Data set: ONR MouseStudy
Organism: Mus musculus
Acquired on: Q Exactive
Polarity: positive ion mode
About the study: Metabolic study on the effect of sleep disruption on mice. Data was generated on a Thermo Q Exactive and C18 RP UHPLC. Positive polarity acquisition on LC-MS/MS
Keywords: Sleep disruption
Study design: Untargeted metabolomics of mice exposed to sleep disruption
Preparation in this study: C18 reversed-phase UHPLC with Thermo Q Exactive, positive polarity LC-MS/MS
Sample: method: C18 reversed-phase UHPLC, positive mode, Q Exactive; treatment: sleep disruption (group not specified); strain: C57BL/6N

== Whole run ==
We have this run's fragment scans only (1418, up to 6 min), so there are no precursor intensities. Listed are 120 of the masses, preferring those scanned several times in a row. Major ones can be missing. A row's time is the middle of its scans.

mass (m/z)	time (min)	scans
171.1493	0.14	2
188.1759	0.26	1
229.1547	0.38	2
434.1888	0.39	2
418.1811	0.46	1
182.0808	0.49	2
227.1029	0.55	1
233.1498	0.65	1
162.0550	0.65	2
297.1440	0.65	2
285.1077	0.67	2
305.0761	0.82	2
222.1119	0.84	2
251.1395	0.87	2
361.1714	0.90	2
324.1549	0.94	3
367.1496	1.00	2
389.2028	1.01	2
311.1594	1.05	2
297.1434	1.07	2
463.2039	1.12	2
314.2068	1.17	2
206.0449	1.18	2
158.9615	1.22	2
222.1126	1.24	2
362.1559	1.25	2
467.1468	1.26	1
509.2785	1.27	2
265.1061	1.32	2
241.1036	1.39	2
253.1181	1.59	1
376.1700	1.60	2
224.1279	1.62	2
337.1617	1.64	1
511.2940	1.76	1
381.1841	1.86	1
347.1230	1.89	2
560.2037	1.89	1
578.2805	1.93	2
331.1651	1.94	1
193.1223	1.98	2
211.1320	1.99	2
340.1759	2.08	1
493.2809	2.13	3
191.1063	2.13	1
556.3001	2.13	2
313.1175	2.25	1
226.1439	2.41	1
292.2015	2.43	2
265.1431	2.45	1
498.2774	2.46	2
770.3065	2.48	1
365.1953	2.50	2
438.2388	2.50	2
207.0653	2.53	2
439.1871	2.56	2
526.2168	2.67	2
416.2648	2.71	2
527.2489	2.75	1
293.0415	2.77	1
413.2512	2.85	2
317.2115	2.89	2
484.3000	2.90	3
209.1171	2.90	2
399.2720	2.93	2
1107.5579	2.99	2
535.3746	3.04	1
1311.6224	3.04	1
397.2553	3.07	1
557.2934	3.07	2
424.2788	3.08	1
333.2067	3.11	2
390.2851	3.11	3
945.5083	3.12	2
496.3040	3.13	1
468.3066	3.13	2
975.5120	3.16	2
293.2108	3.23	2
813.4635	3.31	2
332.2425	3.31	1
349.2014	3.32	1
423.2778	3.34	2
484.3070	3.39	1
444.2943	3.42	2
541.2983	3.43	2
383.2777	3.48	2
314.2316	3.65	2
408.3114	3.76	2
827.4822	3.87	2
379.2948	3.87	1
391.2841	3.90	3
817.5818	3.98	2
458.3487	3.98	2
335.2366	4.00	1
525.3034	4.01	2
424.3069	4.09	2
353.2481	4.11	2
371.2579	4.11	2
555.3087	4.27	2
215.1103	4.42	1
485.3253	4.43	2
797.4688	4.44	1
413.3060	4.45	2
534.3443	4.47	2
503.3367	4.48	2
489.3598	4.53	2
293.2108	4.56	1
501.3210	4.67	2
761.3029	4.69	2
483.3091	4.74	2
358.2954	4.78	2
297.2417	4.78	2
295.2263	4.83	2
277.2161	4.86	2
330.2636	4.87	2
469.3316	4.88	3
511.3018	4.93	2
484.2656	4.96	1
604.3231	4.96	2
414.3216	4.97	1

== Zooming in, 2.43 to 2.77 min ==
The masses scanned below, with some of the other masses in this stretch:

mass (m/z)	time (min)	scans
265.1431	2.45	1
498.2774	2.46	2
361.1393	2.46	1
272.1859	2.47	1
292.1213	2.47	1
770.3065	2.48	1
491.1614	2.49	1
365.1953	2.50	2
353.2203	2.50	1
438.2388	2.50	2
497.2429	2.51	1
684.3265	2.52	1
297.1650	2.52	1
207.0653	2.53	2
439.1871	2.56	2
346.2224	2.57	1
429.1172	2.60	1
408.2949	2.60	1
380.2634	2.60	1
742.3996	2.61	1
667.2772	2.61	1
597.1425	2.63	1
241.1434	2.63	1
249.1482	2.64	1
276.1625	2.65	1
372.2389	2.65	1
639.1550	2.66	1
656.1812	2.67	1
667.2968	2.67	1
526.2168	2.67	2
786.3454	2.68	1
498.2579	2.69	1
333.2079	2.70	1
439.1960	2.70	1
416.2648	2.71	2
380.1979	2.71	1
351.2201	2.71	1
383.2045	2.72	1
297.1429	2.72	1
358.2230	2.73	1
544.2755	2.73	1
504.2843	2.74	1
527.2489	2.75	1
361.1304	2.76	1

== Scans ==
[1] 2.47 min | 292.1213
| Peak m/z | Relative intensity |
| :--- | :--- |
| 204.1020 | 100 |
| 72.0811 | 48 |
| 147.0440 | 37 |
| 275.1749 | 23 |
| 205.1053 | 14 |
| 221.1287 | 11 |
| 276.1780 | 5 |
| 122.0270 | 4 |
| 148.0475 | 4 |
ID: Ion C12H22NO5S+, likely [M+H]+ of C12H21NO5S; structure open. (p = 0.86) Class: Carboxylic acids and derivatives. A better scan would help confirm this.

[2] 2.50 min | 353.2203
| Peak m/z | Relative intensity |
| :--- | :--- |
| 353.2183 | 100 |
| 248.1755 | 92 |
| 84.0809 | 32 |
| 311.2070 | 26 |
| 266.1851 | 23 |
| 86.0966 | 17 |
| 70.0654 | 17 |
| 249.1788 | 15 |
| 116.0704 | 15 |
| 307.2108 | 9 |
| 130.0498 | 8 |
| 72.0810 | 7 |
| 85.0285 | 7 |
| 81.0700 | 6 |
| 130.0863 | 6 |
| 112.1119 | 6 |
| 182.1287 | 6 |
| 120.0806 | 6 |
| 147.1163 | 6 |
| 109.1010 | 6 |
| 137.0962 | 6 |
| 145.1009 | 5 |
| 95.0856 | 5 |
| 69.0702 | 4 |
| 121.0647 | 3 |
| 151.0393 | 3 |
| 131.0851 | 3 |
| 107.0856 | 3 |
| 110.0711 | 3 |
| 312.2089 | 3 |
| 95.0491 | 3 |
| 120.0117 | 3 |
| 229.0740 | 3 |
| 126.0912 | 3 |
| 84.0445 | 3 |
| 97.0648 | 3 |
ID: Fragments with one fitting formula: 130.0498 C5H8NO3+, 116.0704 C5H10NO2+, 86.0966 C5H12N+, 84.0809 C5H10N+, 70.0654 C4H8N+. Often a marker: 86.0966 (leucine or isoleucine immonium), 84.0809 (lysine or pipecolate immonium), 70.0654 (proline immonium); isomers are possible. No confident formula. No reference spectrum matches.

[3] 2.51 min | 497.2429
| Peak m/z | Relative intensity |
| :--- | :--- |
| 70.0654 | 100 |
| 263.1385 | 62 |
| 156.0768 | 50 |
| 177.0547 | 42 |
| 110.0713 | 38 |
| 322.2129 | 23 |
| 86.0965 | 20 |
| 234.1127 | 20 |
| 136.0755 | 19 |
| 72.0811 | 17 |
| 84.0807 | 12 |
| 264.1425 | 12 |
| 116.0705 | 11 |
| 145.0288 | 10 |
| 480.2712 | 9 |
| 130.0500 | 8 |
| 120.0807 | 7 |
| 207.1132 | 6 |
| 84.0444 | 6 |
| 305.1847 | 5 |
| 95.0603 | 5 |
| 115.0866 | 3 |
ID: Fragments with one fitting formula: 116.0705 C5H10NO2+, 86.0965 C5H12N+, 84.0807 C5H10N+, 72.0811 C4H10N+, 70.0654 C4H8N+. Often a marker: 86.0965 (leucine or isoleucine immonium), 70.0654 (proline immonium); isomers are possible. No confident formula. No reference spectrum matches.

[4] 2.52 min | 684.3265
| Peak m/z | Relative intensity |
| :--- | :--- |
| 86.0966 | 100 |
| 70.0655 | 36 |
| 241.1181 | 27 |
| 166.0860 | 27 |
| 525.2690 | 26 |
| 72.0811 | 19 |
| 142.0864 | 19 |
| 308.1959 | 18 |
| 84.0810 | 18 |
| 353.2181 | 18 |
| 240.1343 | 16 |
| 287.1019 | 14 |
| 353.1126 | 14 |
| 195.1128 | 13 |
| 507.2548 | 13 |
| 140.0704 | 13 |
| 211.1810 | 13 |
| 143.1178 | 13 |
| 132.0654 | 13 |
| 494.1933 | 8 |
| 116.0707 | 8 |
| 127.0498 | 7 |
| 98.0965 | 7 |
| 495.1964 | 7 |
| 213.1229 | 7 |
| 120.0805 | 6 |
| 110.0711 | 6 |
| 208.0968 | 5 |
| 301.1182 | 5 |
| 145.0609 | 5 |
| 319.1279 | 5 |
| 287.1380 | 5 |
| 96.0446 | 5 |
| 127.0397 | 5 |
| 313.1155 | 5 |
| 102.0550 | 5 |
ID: Fragments with one fitting formula: 132.0654 C5H10NO3+, 86.0966 C5H12N+, 84.0810 C5H10N+, 72.0811 C4H10N+, 70.0655 C4H8N+. Often a marker: 86.0966 (leucine or isoleucine immonium), 84.0810 (lysine or pipecolate immonium), 70.0655 (proline immonium); isomers are possible. No confident formula. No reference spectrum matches.

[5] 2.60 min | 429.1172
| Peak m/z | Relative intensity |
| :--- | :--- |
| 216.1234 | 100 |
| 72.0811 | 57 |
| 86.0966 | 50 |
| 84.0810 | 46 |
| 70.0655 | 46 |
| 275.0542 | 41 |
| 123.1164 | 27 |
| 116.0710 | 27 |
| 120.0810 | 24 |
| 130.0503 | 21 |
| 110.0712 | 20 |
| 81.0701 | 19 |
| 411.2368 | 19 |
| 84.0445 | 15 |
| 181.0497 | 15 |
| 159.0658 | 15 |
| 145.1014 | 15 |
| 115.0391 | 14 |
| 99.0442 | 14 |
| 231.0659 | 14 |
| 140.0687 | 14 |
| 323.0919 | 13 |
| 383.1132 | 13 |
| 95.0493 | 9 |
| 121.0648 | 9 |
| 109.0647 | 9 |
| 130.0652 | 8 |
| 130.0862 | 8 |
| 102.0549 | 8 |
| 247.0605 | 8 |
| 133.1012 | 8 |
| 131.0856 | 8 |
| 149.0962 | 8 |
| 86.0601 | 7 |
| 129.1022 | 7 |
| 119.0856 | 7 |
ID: Mass differences fit CH2O2 to 383.1132. Fragments with one fitting formula: 123.1164 C9H15+, 86.0966 C5H12N+, 84.0810 C5H10N+, 72.0811 C4H10N+, 70.0655 C4H8N+. Often a marker: 86.0966 (leucine or isoleucine immonium), 84.0810 (lysine or pipecolate immonium), 70.0655 (proline immonium); isomers are possible. No confident formula. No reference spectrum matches.

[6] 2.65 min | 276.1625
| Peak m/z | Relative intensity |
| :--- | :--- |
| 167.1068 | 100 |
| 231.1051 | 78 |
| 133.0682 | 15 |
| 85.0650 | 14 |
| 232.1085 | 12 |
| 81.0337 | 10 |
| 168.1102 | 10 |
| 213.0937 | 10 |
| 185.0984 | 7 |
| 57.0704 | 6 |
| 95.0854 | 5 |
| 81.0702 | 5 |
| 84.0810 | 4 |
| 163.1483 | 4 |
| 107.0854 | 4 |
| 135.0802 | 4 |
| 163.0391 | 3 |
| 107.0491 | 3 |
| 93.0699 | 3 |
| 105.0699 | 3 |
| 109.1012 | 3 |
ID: Mass differences fit C2H7N to 231.1051. Candidate ion formulas, none certain: C13H26NO3S+ 0.66. The first would be C13H25NO3S as [M+H]+. If C13H26NO3S+: fragments: 231.1051 C11H19O3S+, 167.1068 C10H15O2+, 133.0682 C6H13OS+. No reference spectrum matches.

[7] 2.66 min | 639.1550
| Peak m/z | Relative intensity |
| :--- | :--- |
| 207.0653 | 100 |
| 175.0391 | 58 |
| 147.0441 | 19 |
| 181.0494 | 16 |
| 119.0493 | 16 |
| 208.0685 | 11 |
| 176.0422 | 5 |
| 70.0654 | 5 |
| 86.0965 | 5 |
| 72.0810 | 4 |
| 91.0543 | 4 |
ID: Composition C28H31O17+; not identified further. (p = 0.99) Class: Organooxygen compounds.

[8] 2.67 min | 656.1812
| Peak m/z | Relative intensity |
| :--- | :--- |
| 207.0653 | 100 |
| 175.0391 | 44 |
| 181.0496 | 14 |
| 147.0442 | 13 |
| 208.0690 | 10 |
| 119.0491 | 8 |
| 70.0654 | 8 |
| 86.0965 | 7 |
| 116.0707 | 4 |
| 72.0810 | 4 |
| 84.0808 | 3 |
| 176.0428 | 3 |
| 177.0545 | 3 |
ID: Assigned ions: 207.0653 C11H11O4+, 175.0391 C10H7O3+. Composition C28H34NO17+; not identified further. (p = 0.96) Class: Organooxygen compounds.

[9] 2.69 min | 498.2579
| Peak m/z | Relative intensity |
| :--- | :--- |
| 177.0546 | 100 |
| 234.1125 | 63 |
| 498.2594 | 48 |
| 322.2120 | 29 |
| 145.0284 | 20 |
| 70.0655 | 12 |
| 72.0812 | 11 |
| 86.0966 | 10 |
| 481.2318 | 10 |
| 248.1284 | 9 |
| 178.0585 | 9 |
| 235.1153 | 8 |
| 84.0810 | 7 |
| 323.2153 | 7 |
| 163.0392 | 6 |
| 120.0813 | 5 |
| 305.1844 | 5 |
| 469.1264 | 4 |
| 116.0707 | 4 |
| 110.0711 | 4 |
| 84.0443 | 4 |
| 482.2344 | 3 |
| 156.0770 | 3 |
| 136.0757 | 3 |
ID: Composition C27H36N3O6+; not identified further. (p = 1.00)

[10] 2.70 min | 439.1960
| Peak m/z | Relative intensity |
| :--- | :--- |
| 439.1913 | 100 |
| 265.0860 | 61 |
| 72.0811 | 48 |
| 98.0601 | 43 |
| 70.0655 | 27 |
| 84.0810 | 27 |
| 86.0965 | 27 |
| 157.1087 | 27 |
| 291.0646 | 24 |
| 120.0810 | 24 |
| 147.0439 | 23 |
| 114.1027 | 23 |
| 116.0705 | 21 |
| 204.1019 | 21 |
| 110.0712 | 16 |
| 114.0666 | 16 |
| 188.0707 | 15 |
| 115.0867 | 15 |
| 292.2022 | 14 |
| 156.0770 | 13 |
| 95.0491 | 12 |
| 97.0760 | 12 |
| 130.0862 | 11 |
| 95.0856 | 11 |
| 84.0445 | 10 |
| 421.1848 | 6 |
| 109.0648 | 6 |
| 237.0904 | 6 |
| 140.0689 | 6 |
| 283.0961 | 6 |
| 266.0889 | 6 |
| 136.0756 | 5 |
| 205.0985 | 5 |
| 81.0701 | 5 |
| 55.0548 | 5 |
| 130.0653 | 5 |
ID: Mass differences fit H2O to 421.1848. Fragments with one fitting formula: 120.0810 C8H10N+, 86.0965 C5H12N+, 84.0810 C5H10N+, 72.0811 C4H10N+, 70.0655 C4H8N+. Often a marker: 120.0810 (phenylalanine immonium), 86.0965 (leucine or isoleucine immonium), 84.0810 (lysine or pipecolate immonium); isomers are possible. No confident formula. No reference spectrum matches.

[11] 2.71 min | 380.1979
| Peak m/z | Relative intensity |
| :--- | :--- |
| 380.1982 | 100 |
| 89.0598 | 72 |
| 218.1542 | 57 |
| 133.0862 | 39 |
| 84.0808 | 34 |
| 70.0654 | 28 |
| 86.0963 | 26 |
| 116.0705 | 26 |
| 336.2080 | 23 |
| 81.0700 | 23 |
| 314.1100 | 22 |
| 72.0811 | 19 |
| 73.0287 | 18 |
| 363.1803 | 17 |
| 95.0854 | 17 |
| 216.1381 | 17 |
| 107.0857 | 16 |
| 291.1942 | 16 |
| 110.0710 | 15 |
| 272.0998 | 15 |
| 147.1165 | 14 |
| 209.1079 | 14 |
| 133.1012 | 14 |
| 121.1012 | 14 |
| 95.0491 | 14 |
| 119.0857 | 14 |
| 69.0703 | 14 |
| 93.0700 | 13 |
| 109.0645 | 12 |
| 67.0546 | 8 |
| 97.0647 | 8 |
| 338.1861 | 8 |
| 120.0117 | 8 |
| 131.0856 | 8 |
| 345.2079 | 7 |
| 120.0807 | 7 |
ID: Mass differences fit CO2 to 336.2080. Candidate ion formulas, none certain: C20H31NO4P+ 0.57. If C20H31NO4P+: assigned product ions: 218.1542 C14H20NO+, 84.0808 C5H10N+, 70.0654 C4H8N+. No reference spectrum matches.

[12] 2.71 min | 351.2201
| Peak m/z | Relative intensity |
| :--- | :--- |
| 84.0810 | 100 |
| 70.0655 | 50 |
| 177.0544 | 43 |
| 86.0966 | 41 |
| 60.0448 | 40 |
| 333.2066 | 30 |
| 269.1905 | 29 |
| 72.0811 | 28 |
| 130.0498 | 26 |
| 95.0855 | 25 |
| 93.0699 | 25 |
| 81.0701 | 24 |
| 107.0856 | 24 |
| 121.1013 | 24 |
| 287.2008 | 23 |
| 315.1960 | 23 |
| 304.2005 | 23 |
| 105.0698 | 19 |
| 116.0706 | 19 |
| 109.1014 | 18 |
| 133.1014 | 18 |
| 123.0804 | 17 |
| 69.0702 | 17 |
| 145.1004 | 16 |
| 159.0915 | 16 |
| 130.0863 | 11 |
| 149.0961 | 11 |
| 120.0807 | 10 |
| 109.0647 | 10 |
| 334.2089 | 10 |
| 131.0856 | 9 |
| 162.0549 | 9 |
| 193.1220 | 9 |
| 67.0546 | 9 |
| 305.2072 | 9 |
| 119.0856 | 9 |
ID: Fragments with one fitting formula: 86.0966 C5H12N+, 84.0810 C5H10N+, 72.0811 C4H10N+, 70.0655 C4H8N+, 60.0448 C2H6NO+. Often a marker: 86.0966 (leucine or isoleucine immonium), 84.0810 (lysine or pipecolate immonium), 70.0655 (proline immonium); isomers are possible. No confident formula. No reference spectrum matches.

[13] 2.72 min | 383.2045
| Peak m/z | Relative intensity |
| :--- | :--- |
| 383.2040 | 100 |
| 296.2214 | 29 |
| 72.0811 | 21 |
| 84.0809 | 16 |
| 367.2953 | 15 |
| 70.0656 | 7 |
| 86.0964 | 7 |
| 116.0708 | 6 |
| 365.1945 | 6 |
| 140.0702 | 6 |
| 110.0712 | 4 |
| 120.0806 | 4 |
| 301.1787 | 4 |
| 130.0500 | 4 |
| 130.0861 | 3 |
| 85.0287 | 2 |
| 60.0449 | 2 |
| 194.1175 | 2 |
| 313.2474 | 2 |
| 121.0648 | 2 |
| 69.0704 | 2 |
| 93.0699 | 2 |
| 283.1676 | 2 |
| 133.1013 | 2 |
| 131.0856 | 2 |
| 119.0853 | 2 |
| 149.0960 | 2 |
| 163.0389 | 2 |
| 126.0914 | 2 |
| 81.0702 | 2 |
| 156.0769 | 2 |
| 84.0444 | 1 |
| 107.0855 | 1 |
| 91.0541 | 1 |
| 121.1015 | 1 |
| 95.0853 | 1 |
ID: Mass differences fit H2O to 365.1945. Fragments with one fitting formula: 116.0708 C5H10NO2+, 86.0964 C5H12N+, 84.0809 C5H10N+, 72.0811 C4H10N+, 70.0656 C4H8N+. Often a marker: 86.0964 (leucine or isoleucine immonium), 84.0809 (lysine or pipecolate immonium), 70.0656 (proline immonium); isomers are possible. No confident formula. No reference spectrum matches.

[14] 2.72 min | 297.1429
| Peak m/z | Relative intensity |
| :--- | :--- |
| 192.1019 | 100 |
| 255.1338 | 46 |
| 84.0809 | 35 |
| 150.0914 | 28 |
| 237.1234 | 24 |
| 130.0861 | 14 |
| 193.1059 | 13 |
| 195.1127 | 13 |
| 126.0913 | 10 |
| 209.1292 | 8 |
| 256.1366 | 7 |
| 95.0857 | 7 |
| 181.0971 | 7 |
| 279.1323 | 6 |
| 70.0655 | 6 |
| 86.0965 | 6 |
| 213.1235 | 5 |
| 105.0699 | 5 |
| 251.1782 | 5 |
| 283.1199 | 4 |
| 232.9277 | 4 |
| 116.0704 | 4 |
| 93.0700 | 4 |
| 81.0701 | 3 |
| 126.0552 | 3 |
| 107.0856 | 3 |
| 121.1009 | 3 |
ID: Ion C14H21N2O5+, likely [M+H]+ of C14H20N2O5; structure open. (p = 0.91) Class: Carboxylic acids and derivatives.

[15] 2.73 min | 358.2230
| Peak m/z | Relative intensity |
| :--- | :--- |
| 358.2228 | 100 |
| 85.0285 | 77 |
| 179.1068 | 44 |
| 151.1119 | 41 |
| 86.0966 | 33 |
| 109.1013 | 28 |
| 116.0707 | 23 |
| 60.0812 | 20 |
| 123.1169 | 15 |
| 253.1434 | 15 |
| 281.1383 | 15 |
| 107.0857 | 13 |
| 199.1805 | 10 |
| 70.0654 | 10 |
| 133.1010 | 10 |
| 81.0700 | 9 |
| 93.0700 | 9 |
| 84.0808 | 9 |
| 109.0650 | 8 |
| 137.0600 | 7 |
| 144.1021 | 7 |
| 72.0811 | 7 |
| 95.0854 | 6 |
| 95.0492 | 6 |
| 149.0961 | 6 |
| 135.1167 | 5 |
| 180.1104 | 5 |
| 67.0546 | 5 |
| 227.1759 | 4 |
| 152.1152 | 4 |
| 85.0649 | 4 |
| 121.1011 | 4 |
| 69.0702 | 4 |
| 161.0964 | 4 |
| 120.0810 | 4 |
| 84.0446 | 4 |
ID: Assigned ions: 179.1068 C11H15O2+, 151.1119 C10H15O+, 86.0966 C5H12N+, 85.0285 C4H5O2+. Level 3: CAR 11:2;O2 | C18H31NO6 | [M+H]+. The places of the oxygens and of any double bond are not determined.

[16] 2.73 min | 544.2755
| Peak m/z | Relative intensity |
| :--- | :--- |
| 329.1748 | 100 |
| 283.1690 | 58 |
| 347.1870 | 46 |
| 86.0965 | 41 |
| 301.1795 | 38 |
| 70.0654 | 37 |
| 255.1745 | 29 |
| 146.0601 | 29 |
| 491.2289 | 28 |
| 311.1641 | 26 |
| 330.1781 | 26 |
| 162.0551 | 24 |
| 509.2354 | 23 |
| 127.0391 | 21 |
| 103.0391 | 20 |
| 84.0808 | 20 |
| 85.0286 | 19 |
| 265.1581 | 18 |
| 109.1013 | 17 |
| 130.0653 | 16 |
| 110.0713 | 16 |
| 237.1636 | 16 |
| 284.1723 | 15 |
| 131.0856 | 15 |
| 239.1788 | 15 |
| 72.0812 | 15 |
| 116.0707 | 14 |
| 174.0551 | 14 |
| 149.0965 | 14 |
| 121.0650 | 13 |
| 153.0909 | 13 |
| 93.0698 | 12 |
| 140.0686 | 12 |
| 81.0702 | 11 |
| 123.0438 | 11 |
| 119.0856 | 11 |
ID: Composition C26H42NO11+; not identified further. (p = 0.98)

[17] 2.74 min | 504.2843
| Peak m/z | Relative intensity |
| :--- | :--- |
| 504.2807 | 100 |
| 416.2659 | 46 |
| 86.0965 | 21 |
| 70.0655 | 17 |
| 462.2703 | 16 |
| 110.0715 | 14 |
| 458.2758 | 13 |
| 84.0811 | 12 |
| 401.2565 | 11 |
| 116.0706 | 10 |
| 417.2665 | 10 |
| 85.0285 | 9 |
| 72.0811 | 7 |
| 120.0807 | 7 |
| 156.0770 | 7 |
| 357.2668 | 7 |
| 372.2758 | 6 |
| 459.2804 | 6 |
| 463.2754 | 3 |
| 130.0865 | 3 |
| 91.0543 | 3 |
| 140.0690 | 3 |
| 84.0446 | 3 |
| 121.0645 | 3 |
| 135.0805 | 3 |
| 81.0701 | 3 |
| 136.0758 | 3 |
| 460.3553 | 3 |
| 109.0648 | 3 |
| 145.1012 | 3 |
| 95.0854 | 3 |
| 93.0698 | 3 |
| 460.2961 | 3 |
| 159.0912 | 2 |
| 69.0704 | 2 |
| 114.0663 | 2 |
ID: Fragments with one fitting formula: 116.0706 C5H10NO2+, 86.0965 C5H12N+, 85.0285 C4H5O2+, 84.0811 C5H10N+, 70.0655 C4H8N+. Often a marker: 86.0965 (leucine or isoleucine immonium), 84.0811 (lysine or pipecolate immonium), 70.0655 (proline immonium); isomers are possible. No confident formula. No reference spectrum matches.

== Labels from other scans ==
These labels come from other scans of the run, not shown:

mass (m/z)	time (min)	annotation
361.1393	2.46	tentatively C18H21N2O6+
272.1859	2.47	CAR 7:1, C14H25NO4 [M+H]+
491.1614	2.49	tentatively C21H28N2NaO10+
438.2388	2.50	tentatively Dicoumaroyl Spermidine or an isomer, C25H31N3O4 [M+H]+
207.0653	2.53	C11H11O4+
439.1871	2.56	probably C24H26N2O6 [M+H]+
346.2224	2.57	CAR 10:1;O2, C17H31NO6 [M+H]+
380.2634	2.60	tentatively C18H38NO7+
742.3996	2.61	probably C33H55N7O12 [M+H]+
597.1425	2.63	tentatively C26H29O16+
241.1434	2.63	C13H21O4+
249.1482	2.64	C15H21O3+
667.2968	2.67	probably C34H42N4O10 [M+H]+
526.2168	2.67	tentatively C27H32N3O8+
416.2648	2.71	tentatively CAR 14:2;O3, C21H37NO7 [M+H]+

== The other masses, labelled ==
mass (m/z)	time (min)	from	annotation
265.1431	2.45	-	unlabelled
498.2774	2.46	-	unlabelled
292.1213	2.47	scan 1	probably C12H21NO5S [M+H]+
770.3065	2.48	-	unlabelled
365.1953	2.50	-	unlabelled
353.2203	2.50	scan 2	unlabelled
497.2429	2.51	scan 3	unlabelled
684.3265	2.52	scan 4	unlabelled
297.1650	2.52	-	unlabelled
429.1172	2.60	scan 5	unlabelled
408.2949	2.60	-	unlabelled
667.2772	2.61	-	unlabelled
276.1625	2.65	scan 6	unlabelled
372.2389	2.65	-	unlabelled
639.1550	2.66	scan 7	C28H31O17+
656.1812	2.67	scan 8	C28H34NO17+
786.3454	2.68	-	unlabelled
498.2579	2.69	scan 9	C27H36N3O6+
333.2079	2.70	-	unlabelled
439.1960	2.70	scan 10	unlabelled
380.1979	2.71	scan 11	unlabelled
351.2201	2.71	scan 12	unlabelled
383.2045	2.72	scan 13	unlabelled
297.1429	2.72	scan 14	probably C14H20N2O5 [M+H]+
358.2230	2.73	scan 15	CAR 11:2;O2, C18H31NO6 [M+H]+
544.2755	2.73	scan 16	C26H42NO11+
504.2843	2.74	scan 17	unlabelled
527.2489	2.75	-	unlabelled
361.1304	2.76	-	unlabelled